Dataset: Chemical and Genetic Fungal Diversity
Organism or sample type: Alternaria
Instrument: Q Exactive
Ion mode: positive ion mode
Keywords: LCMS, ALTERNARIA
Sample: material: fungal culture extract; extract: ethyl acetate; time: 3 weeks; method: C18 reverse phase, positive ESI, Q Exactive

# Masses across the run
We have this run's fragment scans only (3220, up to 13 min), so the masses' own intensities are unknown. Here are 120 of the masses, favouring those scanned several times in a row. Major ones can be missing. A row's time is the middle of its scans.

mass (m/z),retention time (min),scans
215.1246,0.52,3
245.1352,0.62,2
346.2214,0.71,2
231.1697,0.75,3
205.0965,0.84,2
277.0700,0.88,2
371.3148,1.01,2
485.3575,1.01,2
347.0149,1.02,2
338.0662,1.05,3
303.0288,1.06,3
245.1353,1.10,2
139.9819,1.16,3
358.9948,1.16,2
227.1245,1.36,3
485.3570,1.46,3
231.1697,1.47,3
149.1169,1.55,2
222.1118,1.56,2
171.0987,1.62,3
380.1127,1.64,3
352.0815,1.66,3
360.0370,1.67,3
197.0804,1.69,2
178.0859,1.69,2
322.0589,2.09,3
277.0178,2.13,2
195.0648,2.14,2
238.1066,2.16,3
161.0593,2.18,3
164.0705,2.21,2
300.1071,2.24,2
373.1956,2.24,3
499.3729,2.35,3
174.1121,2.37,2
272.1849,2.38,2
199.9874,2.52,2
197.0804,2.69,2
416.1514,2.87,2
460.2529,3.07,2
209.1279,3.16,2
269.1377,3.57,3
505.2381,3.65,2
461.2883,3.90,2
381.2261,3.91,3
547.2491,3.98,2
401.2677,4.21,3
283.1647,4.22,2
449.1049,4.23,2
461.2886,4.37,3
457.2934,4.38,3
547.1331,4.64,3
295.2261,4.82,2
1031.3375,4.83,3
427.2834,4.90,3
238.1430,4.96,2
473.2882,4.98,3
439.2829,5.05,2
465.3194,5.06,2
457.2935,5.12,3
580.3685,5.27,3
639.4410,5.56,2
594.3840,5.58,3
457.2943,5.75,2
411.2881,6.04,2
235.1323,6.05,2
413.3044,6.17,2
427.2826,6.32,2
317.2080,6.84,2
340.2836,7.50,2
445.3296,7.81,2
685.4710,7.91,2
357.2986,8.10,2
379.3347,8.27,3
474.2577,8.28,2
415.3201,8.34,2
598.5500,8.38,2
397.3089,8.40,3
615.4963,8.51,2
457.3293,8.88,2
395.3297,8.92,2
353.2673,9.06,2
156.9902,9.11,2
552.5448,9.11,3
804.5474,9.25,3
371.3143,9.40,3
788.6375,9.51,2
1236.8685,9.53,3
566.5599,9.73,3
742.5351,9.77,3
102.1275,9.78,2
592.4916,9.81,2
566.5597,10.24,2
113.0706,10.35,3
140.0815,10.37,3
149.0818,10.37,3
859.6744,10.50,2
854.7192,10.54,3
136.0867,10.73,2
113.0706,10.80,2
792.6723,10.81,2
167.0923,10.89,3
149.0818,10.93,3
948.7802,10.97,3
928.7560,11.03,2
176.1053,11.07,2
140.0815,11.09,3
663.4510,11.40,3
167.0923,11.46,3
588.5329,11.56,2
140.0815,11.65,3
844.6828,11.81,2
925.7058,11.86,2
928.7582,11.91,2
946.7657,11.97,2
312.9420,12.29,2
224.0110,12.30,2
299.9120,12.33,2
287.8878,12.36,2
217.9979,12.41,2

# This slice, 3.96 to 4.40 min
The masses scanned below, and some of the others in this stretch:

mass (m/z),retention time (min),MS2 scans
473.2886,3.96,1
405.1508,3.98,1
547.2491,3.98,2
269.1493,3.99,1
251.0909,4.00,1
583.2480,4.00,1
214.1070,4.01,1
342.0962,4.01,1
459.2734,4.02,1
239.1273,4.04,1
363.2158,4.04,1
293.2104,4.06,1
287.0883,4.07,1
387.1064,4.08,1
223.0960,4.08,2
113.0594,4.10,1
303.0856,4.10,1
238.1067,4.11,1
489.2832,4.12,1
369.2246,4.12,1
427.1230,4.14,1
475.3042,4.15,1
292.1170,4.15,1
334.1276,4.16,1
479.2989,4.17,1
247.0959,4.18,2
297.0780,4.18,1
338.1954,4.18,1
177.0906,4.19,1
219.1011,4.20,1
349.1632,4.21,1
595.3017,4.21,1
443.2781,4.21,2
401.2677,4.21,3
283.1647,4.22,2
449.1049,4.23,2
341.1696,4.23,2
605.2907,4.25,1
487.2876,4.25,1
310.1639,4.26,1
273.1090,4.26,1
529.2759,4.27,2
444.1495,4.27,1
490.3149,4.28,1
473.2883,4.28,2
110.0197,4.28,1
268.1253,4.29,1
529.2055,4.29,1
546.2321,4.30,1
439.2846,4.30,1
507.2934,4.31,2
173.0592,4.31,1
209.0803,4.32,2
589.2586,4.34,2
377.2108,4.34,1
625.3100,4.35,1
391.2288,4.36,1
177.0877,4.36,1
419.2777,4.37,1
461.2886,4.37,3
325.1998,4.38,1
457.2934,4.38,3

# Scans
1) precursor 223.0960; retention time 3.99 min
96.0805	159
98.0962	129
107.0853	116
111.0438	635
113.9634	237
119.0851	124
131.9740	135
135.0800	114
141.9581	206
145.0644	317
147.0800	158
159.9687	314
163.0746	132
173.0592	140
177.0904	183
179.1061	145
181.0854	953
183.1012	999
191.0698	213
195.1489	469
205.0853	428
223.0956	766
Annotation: C12H15O4+; most likely C12H14O4 as [M+H]+. No structure assigned.
Peak assignments: 107.0853 C8H11+ | 111.0438 C6H7O2+ | 119.0851 C9H11+ | 135.0800 C9H11O+ (loss of C3H4O3) | 145.0644 C10H9O+ (loss of C2H6O3) | 147.0800 C10H11O+ (loss of C2H4O3) | 163.0746 C10H11O2+ (loss of C2H4O2) | 173.0592 C11H9O2+ | 177.0904 C11H13O2+ (loss of CH2O2) | 179.1061 C11H15O2+ (loss of CO2) | 181.0854 C10H13O3+ (loss of C2H2O) | 191.0698 C11H11O3+ (loss of CH4O) | 205.0853 C12H13O3+ (loss of H2O) | 223.0956 C12H15O4+ (precursor)

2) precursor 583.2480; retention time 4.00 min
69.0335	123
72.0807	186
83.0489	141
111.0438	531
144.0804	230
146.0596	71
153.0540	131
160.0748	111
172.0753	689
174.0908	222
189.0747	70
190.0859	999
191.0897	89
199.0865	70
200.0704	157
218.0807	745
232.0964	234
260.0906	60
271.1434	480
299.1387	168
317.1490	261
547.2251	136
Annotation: Best ion formula, uncertain: C27H39N2O12+.
Peak assignments: 69.0335 C4H5O+ | 72.0807 C4H10N+ | 83.0489 C5H7O+ | 111.0438 C6H7O2+ | 144.0804 C10H10N+ | 146.0596 C9H8NO+ | 153.0540 C8H9O3+ | 160.0748 C10H10NO+ | 172.0753 C11H10NO+ | 174.0908 C11H12NO+ | 189.0747 C8H13O5+ | 190.0859 C11H12NO2+ | 199.0865 C12H11N2O+ | 200.0704 C12H10NO2+ | 218.0807 C12H12NO3+ | 232.0964 C13H14NO3+ | 260.0906 C14H14NO4+ | 271.1434 C16H19N2O2+ | 299.1387 C17H19N2O3+ | 317.1490 C17H21N2O4+

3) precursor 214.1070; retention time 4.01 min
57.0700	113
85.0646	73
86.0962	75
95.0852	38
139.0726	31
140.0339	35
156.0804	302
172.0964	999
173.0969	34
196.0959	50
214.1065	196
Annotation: Composition C10H16NO4+; not identified further.
Peak assignments: 57.0700 C4H9+ | 85.0646 C5H9O+ | 86.0962 C5H12N+ | 172.0964 C8H14NO3+ (loss of C2H2O) | 196.0959 C10H14NO3+ (loss of H2O) | 214.1065 C10H16NO4+ (precursor)

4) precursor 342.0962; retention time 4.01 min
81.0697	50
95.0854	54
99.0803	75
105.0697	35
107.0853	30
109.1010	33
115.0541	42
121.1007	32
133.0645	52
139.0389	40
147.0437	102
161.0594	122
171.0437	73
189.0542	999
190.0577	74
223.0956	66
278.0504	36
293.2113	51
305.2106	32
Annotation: Composition C18H16NO6+; not identified further. Class: Benzene and substituted derivatives.
Peak assignments: 81.0697 C6H9+ | 115.0541 C9H7+ | 133.0645 C9H9O+ | 139.0389 C7H7O3+ | 147.0437 C9H7O2+ | 161.0594 C10H9O2+ | 171.0437 C11H7O2+ | 189.0542 C11H9O3+

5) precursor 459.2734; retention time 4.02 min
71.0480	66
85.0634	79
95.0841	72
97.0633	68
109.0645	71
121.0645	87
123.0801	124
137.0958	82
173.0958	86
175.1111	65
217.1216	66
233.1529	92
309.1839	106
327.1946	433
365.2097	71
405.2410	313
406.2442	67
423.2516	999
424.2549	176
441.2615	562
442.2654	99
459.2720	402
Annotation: C27H39O6+; most likely C27H38O6 as [M+H]+. No structure assigned.
Peak assignments: 71.0480 C4H7O+ | 109.0645 C7H9O+ | 121.0645 C8H9O+ | 123.0801 C8H11O+ | 137.0958 C9H13O+ | 173.0958 C12H13O+ | 175.1111 C12H15O+ | 217.1216 C14H17O2+ | 233.1529 C15H21O2+ | 309.1839 C21H25O2+ | 327.1946 C21H27O3+ | 365.2097 C24H29O3+ | 405.2410 C27H33O3+ (loss of 3 H2O) | 423.2516 C27H35O4+ (loss of 2 H2O) | 441.2615 C27H37O5+ (loss of H2O) | 459.2720 C27H39O6+ (precursor)

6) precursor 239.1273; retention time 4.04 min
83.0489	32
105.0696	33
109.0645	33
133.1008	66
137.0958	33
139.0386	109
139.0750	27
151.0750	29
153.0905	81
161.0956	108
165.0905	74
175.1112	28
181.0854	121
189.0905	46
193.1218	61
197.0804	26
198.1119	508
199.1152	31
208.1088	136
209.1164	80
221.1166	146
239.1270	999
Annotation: C13H19O4+; most likely C13H18O4 as [M+H]+. No structure assigned.
Peak assignments: 83.0489 C5H7O+ | 105.0696 C8H9+ | 109.0645 C7H9O+ | 133.1008 C10H13+ | 137.0958 C9H13O+ | 139.0386 C7H7O3+ | 139.0750 C8H11O2+ | 151.0750 C9H11O2+ (loss of C4H8O2) | 153.0905 C9H13O2+ (loss of C4H6O2) | 161.0956 C11H13O+ (loss of C2H6O3) | 165.0905 C10H13O2+ (loss of C3H6O2) | 175.1112 C12H15O+ (loss of CH2O2 + H2O) | 181.0854 C10H13O3+ (loss of C3H6O) | 189.0905 C12H13O2+ | 193.1218 C12H17O2+ (loss of CH2O2) | 197.0804 C10H13O4+ (loss of C3H6) | 208.1088 C12H16O3+• | 209.1164 C12H17O3+ (loss of CH2O) | 221.1166 C13H17O3+ (loss of H2O) | 239.1270 C13H19O4+ (precursor)

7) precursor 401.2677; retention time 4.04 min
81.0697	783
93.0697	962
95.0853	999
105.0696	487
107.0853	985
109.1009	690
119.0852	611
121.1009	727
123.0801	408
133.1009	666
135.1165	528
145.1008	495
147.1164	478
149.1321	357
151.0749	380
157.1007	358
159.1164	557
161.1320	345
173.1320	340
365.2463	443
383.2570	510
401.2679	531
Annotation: Composition C25H37O4+; not identified further.
Peak assignments: 81.0697 C6H9+ | 93.0697 C7H9+ | 95.0853 C7H11+ | 105.0696 C8H9+ | 107.0853 C8H11+ | 109.1009 C8H13+ | 119.0852 C9H11+ | 123.0801 C8H11O+ | 133.1009 C10H13+ | 135.1165 C10H15+ | 145.1008 C11H13+ | 147.1164 C11H15+ | 149.1321 C11H17+ | 151.0749 C9H11O2+ | 157.1007 C12H13+ | 159.1164 C12H15+ | 161.1320 C12H17+ | 173.1320 C13H17+ | 365.2463 C25H33O2+ (loss of 2 H2O) | 383.2570 C25H35O3+ (loss of H2O) | 401.2679 C25H37O4+ (precursor)

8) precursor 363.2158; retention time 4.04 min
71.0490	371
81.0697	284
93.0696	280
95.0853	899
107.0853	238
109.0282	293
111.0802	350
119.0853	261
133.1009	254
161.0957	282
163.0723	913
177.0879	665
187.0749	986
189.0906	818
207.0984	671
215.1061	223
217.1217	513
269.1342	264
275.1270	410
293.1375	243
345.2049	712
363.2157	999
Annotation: Best ion formula, uncertain: C21H31O5+.
Peak assignments: 71.0490 C4H7O+ | 81.0697 C6H9+ | 93.0696 C7H9+ | 95.0853 C7H11+ | 107.0853 C8H11+ | 109.0282 C6H5O2+ | 111.0802 C7H11O+ | 119.0853 C9H11+ | 133.1009 C10H13+ | 161.0957 C11H13O+ | 187.0749 C12H11O2+ | 189.0906 C12H13O2+ | 215.1061 C14H15O2+ | 217.1217 C14H17O2+ | 275.1270 C16H19O4+ (loss of C5H12O) | 293.1375 C16H21O5+ (loss of C5H10) | 345.2049 C21H29O4+ (loss of H2O) | 363.2157 C21H31O5+ (precursor)

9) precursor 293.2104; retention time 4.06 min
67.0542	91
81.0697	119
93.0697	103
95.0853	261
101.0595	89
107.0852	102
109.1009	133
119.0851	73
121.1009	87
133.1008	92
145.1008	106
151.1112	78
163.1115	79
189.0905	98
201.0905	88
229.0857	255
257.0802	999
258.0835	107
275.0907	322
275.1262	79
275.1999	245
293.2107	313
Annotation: Composition C18H29O3+; not identified further. Some main peaks are unassigned, so the spectrum may be mixed.

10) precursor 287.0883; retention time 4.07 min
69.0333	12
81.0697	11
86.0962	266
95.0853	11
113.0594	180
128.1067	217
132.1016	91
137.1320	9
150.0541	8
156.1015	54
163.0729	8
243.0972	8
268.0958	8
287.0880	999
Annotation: By mass alone: 156.1015 C8H14NO2+, 132.1016 C6H14NO2+, 128.1067 C7H14NO+, 113.0594 C6H9O2+, 86.0962 C5H12N+. No formula scored well. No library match.

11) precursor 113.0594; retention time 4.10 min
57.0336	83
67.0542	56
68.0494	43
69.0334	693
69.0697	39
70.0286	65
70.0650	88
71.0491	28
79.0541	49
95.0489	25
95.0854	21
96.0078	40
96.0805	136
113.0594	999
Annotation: By mass alone: 79.0541 C6H7+, 70.0286 C3H4NO+, 69.0697 C5H9+, 69.0334 C4H5O+, 68.0494 C4H6N+, 67.0542 C5H7+, 57.0336 C3H5O+. No formula scored well. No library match.

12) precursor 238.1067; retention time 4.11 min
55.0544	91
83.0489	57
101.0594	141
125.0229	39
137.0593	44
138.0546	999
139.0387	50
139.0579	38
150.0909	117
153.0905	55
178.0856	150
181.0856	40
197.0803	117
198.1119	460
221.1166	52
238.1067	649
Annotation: C12H16NO4+; most likely C12H16NO4 as [M]+. No structure assigned.
Ranked candidates for C12H16NO4 [M]+: COC(=O)c1ccc[n+](CCCCC(=O)O)c1 (in silico), p=0.12 | none of these, p=0.88
Peak assignments: 55.0544 C4H7+ | 83.0489 C5H7O+ | 101.0594 C5H9O2+ | 137.0593 C8H9O2+ | 138.0546 C7H8NO2+ | 139.0387 C7H7O3+ (loss of C5H9NO) | 150.0909 C9H12NO+ (loss of C3H4O3) | 153.0905 C9H13O2+ (loss of C3H3NO2) | 178.0856 C10H12NO2+ (loss of C2H4O2) | 181.0856 C10H13O3+ (loss of C2H3NO) | 197.0803 C10H13O4+ (loss of C2H3N) | 238.1067 C12H16NO4+ (precursor)

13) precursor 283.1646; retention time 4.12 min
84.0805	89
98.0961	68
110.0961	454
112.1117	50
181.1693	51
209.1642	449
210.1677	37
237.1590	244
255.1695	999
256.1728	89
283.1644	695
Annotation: Composition C14H23N2O4+; not identified further.
Peak assignments: 84.0805 C5H10N+ | 98.0961 C6H12N+ | 110.0961 C7H12N+ | 112.1117 C7H14N+ | 181.1693 C11H21N2+ | 209.1642 C12H21N2O+ (loss of C2H2O3) | 237.1590 C13H21N2O2+ (loss of CH2O2) | 255.1695 C13H23N2O3+ (loss of CO) | 283.1644 C14H23N2O4+ (precursor)

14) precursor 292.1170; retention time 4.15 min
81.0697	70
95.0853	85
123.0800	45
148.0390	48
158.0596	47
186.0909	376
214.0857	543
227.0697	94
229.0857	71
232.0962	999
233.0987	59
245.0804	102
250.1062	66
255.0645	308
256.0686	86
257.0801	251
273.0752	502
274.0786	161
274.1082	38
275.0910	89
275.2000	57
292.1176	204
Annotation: Composition C15H18NO5+; not identified further.
Peak assignments: 81.0697 C6H9+ | 95.0853 C7H11+ | 123.0800 C8H11O+ | 158.0596 C10H8NO+ | 186.0909 C12H12NO+ | 214.0857 C13H12NO2+ (loss of C2H6O3) | 227.0697 C14H11O3+ | 229.0857 C14H13O3+ (loss of CH5NO2) | 232.0962 C13H14NO3+ (loss of C2H4O2) | 245.0804 C14H13O4+ (loss of CH5NO) | 250.1062 C13H16NO4+ (loss of C2H2O) | 257.0801 C15H13O4+ (loss of H2O + NH3) | 275.0910 C15H15O5+ (loss of NH3) | 292.1176 C15H18NO5+ (precursor)

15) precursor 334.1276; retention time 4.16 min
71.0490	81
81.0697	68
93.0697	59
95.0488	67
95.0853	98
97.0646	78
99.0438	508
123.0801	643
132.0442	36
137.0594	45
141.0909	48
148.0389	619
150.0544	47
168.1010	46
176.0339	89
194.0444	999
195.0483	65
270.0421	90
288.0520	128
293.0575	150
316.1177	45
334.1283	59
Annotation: Composition C17H20NO6+; not identified further.
Peak assignments: 71.0490 C4H7O+ | 81.0697 C6H9+ | 93.0697 C7H9+ | 95.0488 C6H7O+ | 95.0853 C7H11+ | 97.0646 C6H9O+ | 99.0438 C5H7O2+ | 123.0801 C8H11O+ | 137.0594 C8H9O2+ | 141.0909 C8H13O2+ | 148.0389 C8H6NO2+ | 150.0544 C8H8NO2+ | 168.1010 C9H14NO2+ | 176.0339 C9H6NO3+ | 194.0444 C9H8NO4+ | 316.1177 C17H18NO5+ (loss of H2O) | 334.1283 C17H20NO6+ (precursor)

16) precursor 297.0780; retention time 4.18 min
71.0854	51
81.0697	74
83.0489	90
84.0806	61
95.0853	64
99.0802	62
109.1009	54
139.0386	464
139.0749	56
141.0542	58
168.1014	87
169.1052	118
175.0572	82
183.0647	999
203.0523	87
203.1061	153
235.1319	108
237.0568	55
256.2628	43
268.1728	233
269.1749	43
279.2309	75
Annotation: By mass alone: 141.0542 C7H9O3+, 139.0386 C7H7O3+, 109.1009 C8H13+, 99.0802 C6H11O+, 95.0853 C7H11+, 84.0806 C5H10N+, 83.0489 C5H7O+, 81.0697 C6H9+, 71.0854 C5H11+. Candidate ion formulas, none certain: C14H17O5S+, score 0.11. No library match.

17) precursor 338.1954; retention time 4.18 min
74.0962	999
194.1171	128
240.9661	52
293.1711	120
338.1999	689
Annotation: Composition C18H28NO5+; not identified further. This ion alone may not settle the call.
Peak assignments: 74.0962 C4H12N+ | 194.1171 C11H16NO2+

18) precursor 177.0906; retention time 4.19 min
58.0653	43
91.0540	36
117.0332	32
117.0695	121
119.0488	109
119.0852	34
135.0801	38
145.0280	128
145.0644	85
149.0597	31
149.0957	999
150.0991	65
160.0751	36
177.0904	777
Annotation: Composition C11H13O2+; not identified further.
Peak assignments: 117.0695 C9H9+ (loss of C2H4O2) | 119.0488 C8H7O+ (loss of C3H6O) | 145.0644 C10H9O+ (loss of CH4O) | 149.0957 C10H13O+ (loss of CO) | 177.0904 C11H13O2+ (precursor)

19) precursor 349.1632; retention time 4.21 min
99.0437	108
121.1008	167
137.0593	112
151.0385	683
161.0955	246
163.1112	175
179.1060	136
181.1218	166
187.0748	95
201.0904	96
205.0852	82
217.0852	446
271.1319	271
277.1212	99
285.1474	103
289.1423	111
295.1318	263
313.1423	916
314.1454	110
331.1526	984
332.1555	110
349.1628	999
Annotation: Composition C19H25O6+; not identified further.
Peak assignments: 99.0437 C5H7O2+ | 137.0593 C8H9O2+ | 151.0385 C8H7O3+ | 161.0955 C11H13O+ | 163.1112 C11H15O+ | 179.1060 C11H15O2+ | 181.1218 C11H17O2+ | 187.0748 C12H11O2+ | 201.0904 C13H13O2+ | 205.0852 C12H13O3+ | 217.0852 C13H13O3+ | 271.1319 C17H19O3+ (loss of C2H6O3) | 277.1212 C19H17O2+ | 285.1474 C18H21O3+ (loss of CH2O2 + H2O) | 289.1423 C17H21O4+ (loss of C2H4O2) | 295.1318 C19H19O3+ (loss of 3 H2O) | 313.1423 C19H21O4+ (loss of 2 H2O) | 331.1526 C19H23O5+ (loss of H2O) | 349.1628 C19H25O6+ (precursor)

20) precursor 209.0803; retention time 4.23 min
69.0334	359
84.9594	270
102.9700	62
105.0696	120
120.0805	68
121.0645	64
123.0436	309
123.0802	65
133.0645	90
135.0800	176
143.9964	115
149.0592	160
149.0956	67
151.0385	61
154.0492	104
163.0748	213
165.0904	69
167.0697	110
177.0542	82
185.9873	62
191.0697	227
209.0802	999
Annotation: Neutral losses: H2O to 191.0697, CH2O2 to 163.0748, C2H4O2 to 149.0592, C2H2O3 to 135.0800. By mass alone: 154.0492 C7H8NO3+, 149.0956 C10H13O+, 135.0800 C9H11O+, 123.0802 C8H11O+, 123.0436 C7H7O2+, 121.0645 C8H9O+, 105.0696 C8H9+, 69.0334 C4H5O+. No formula scored well. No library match.

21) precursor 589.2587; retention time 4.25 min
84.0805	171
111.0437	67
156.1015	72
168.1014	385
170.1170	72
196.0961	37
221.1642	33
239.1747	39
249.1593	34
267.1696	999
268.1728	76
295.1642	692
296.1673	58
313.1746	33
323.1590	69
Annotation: By mass alone: 170.1170 C9H16NO2+, 156.1015 C8H14NO2+, 111.0437 C6H7O2+, 84.0805 C5H10N+. No formula scored well. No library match.

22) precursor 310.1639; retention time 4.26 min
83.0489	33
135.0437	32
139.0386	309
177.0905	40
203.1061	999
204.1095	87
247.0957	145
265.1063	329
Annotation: Composition C16H24NO5+; not identified further.
Peak assignments: 139.0386 C7H7O3+ | 203.1061 C13H15O2+ | 247.0957 C14H15O4+ | 265.1063 C14H17O5+ (loss of C2H7N)

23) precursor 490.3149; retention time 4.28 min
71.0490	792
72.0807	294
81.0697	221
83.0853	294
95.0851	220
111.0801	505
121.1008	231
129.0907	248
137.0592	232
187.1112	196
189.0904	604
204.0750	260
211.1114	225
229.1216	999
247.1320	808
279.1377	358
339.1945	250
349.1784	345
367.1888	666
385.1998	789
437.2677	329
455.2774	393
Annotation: Best ion formula, uncertain: C28H44NO6+.
Peak assignments: 71.0490 C4H7O+ | 81.0697 C6H9+ | 83.0853 C6H11+ | 95.0851 C7H11+ | 111.0801 C7H11O+ | 129.0907 C7H13O2+ | 137.0592 C8H9O2+ | 187.1112 C13H15O+ | 189.0904 C12H13O2+ | 211.1114 C15H15O+ | 229.1216 C15H17O2+ | 247.1320 C15H19O3+ | 437.2677 C28H37O4+ (loss of 2 H2O + NH3) | 455.2774 C28H39O5+ (loss of H2O + NH3)

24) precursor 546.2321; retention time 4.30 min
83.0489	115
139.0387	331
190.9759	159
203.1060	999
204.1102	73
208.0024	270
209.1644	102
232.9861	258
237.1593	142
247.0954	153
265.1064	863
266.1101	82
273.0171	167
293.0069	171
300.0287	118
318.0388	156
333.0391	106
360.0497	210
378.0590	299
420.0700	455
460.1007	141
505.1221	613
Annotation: C28H36NO10+; most likely C14H16O5 as [2M+NH4]+. No structure assigned. This ion alone may not settle the call.
Peak assignments: 83.0489 C5H7O+ | 139.0387 C7H7O3+ | 203.1060 C13H15O2+ | 247.0954 C14H15O4+ | 265.1064 C14H17O5+

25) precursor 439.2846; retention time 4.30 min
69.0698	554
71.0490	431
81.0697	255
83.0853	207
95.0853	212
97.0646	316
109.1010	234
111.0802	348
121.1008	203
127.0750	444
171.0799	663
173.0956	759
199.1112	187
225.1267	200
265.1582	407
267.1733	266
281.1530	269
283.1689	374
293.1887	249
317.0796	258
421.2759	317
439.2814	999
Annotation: Composition C28H39O4+; not identified further. This scan alone may not settle the call.
Peak assignments: 69.0698 C5H9+ | 71.0490 C4H7O+ | 81.0697 C6H9+ | 83.0853 C6H11+ | 95.0853 C7H11+ | 97.0646 C6H9O+ | 109.1010 C8H13+ | 111.0802 C7H11O+ | 127.0750 C7H11O2+ | 171.0799 C12H11O+ | 173.0956 C12H13O+ | 199.1112 C14H15O+ | 225.1267 C16H17O+ | 265.1582 C19H21O+ | 267.1733 C19H23O+ | 281.1530 C19H21O2+ | 283.1689 C19H23O2+ | 293.1887 C21H25O+ | 439.2814 C28H39O4+ (precursor)

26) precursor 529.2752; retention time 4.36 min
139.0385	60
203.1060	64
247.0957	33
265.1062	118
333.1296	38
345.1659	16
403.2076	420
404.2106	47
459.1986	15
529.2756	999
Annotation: C28H42NaO8+; most likely C28H42O8 as [M+Na]+. No structure assigned.
Peak assignments: 139.0385 C7H7O3+ | 203.1060 C13H15O2+ | 247.0957 C14H15O4+ | 265.1062 C14H17O5+ | 333.1296 C16H22NaO6+ | 403.2076 C21H32NaO6+ | 529.2756 C28H42NaO8+ (precursor)

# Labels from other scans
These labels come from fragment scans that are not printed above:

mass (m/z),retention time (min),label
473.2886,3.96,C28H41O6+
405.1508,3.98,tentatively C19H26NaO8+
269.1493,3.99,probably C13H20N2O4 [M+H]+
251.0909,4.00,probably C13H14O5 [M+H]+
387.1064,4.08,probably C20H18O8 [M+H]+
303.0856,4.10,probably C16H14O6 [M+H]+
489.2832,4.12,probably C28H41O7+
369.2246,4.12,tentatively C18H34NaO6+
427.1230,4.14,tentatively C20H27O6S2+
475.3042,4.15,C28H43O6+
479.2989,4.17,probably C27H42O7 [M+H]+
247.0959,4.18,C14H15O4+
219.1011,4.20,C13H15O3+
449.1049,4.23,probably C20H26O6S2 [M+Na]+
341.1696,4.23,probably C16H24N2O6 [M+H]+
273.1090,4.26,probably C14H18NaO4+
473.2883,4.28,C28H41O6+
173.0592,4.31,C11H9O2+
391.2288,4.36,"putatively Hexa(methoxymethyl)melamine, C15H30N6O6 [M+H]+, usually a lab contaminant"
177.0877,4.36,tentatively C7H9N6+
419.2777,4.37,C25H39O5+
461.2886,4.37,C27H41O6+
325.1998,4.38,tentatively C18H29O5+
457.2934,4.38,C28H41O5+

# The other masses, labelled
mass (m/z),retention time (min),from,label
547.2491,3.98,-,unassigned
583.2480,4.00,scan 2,tentatively C27H39N2O12+
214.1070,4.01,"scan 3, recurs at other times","C10H16NO4+ (perhaps background, or a peak's tail)"
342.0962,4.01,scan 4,C18H16NO6+
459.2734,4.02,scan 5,probably C27H38O6 [M+H]+
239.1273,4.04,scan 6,probably C13H18O4 [M+H]+
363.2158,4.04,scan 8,tentatively C21H31O5+
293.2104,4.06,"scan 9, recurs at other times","probably C18H29O3+ (the spectrum may be mixed) (perhaps background, or a peak's tail)"
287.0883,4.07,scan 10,unassigned
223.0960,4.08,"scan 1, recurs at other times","probably C12H14O4 [M+H]+ (perhaps background, or a peak's tail)"
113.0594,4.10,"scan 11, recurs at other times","unassigned (perhaps background, or a peak's tail)"
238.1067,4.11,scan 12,probably C12H16NO4 [M]+
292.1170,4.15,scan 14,C15H18NO5+
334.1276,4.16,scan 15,C17H20NO6+
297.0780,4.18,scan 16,unassigned
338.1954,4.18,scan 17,probably C18H28NO5+
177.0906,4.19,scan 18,C11H13O2+
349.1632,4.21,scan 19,C19H25O6+
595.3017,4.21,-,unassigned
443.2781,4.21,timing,probably [M+H-2H2O]+ of the molecule that gives 479.2989 (C27H42O7)
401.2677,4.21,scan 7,C25H37O4+
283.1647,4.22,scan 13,C14H23N2O4+
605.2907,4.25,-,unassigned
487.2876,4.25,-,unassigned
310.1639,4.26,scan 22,C16H24NO5+
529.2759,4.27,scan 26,probably C28H42O8 [M+Na]+
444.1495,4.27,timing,probably [M+NH4]+ of the molecule that gives 449.1049 (C20H26O6S2)
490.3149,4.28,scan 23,tentatively C28H44NO6+
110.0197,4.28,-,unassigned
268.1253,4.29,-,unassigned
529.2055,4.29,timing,probably [2M+H]+ of the molecule that gives 546.2321 (C14H16O5)
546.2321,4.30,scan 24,probably C14H16O5 [2M+NH4]+
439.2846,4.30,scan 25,probably C28H39O4+
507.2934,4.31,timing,probably [M+H]+ of the molecule that gives 529.2759 (C28H42O8)
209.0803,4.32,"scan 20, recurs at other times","unassigned (perhaps background, or a peak's tail)"
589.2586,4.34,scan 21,unassigned
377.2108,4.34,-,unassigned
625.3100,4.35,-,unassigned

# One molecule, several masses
- At 4.17 min, 2 masses probably come from one molecule, C27H42O7: 479.2989 [M+H]+ and 443.2781 [M+H-2H2O]+.
- At 4.23 min, 2 masses probably come from one molecule, C20H26O6S2: 449.1049 [M+Na]+ and 444.1495 [M+NH4]+.
- At 4.27 min, 2 masses probably come from one molecule, C28H42O8: 529.2759 [M+Na]+ and 507.2934 [M+H]+.
- At 4.30 min, 2 masses probably come from one molecule, C14H16O5: 546.2321 [2M+NH4]+ and 529.2055 [2M+H]+.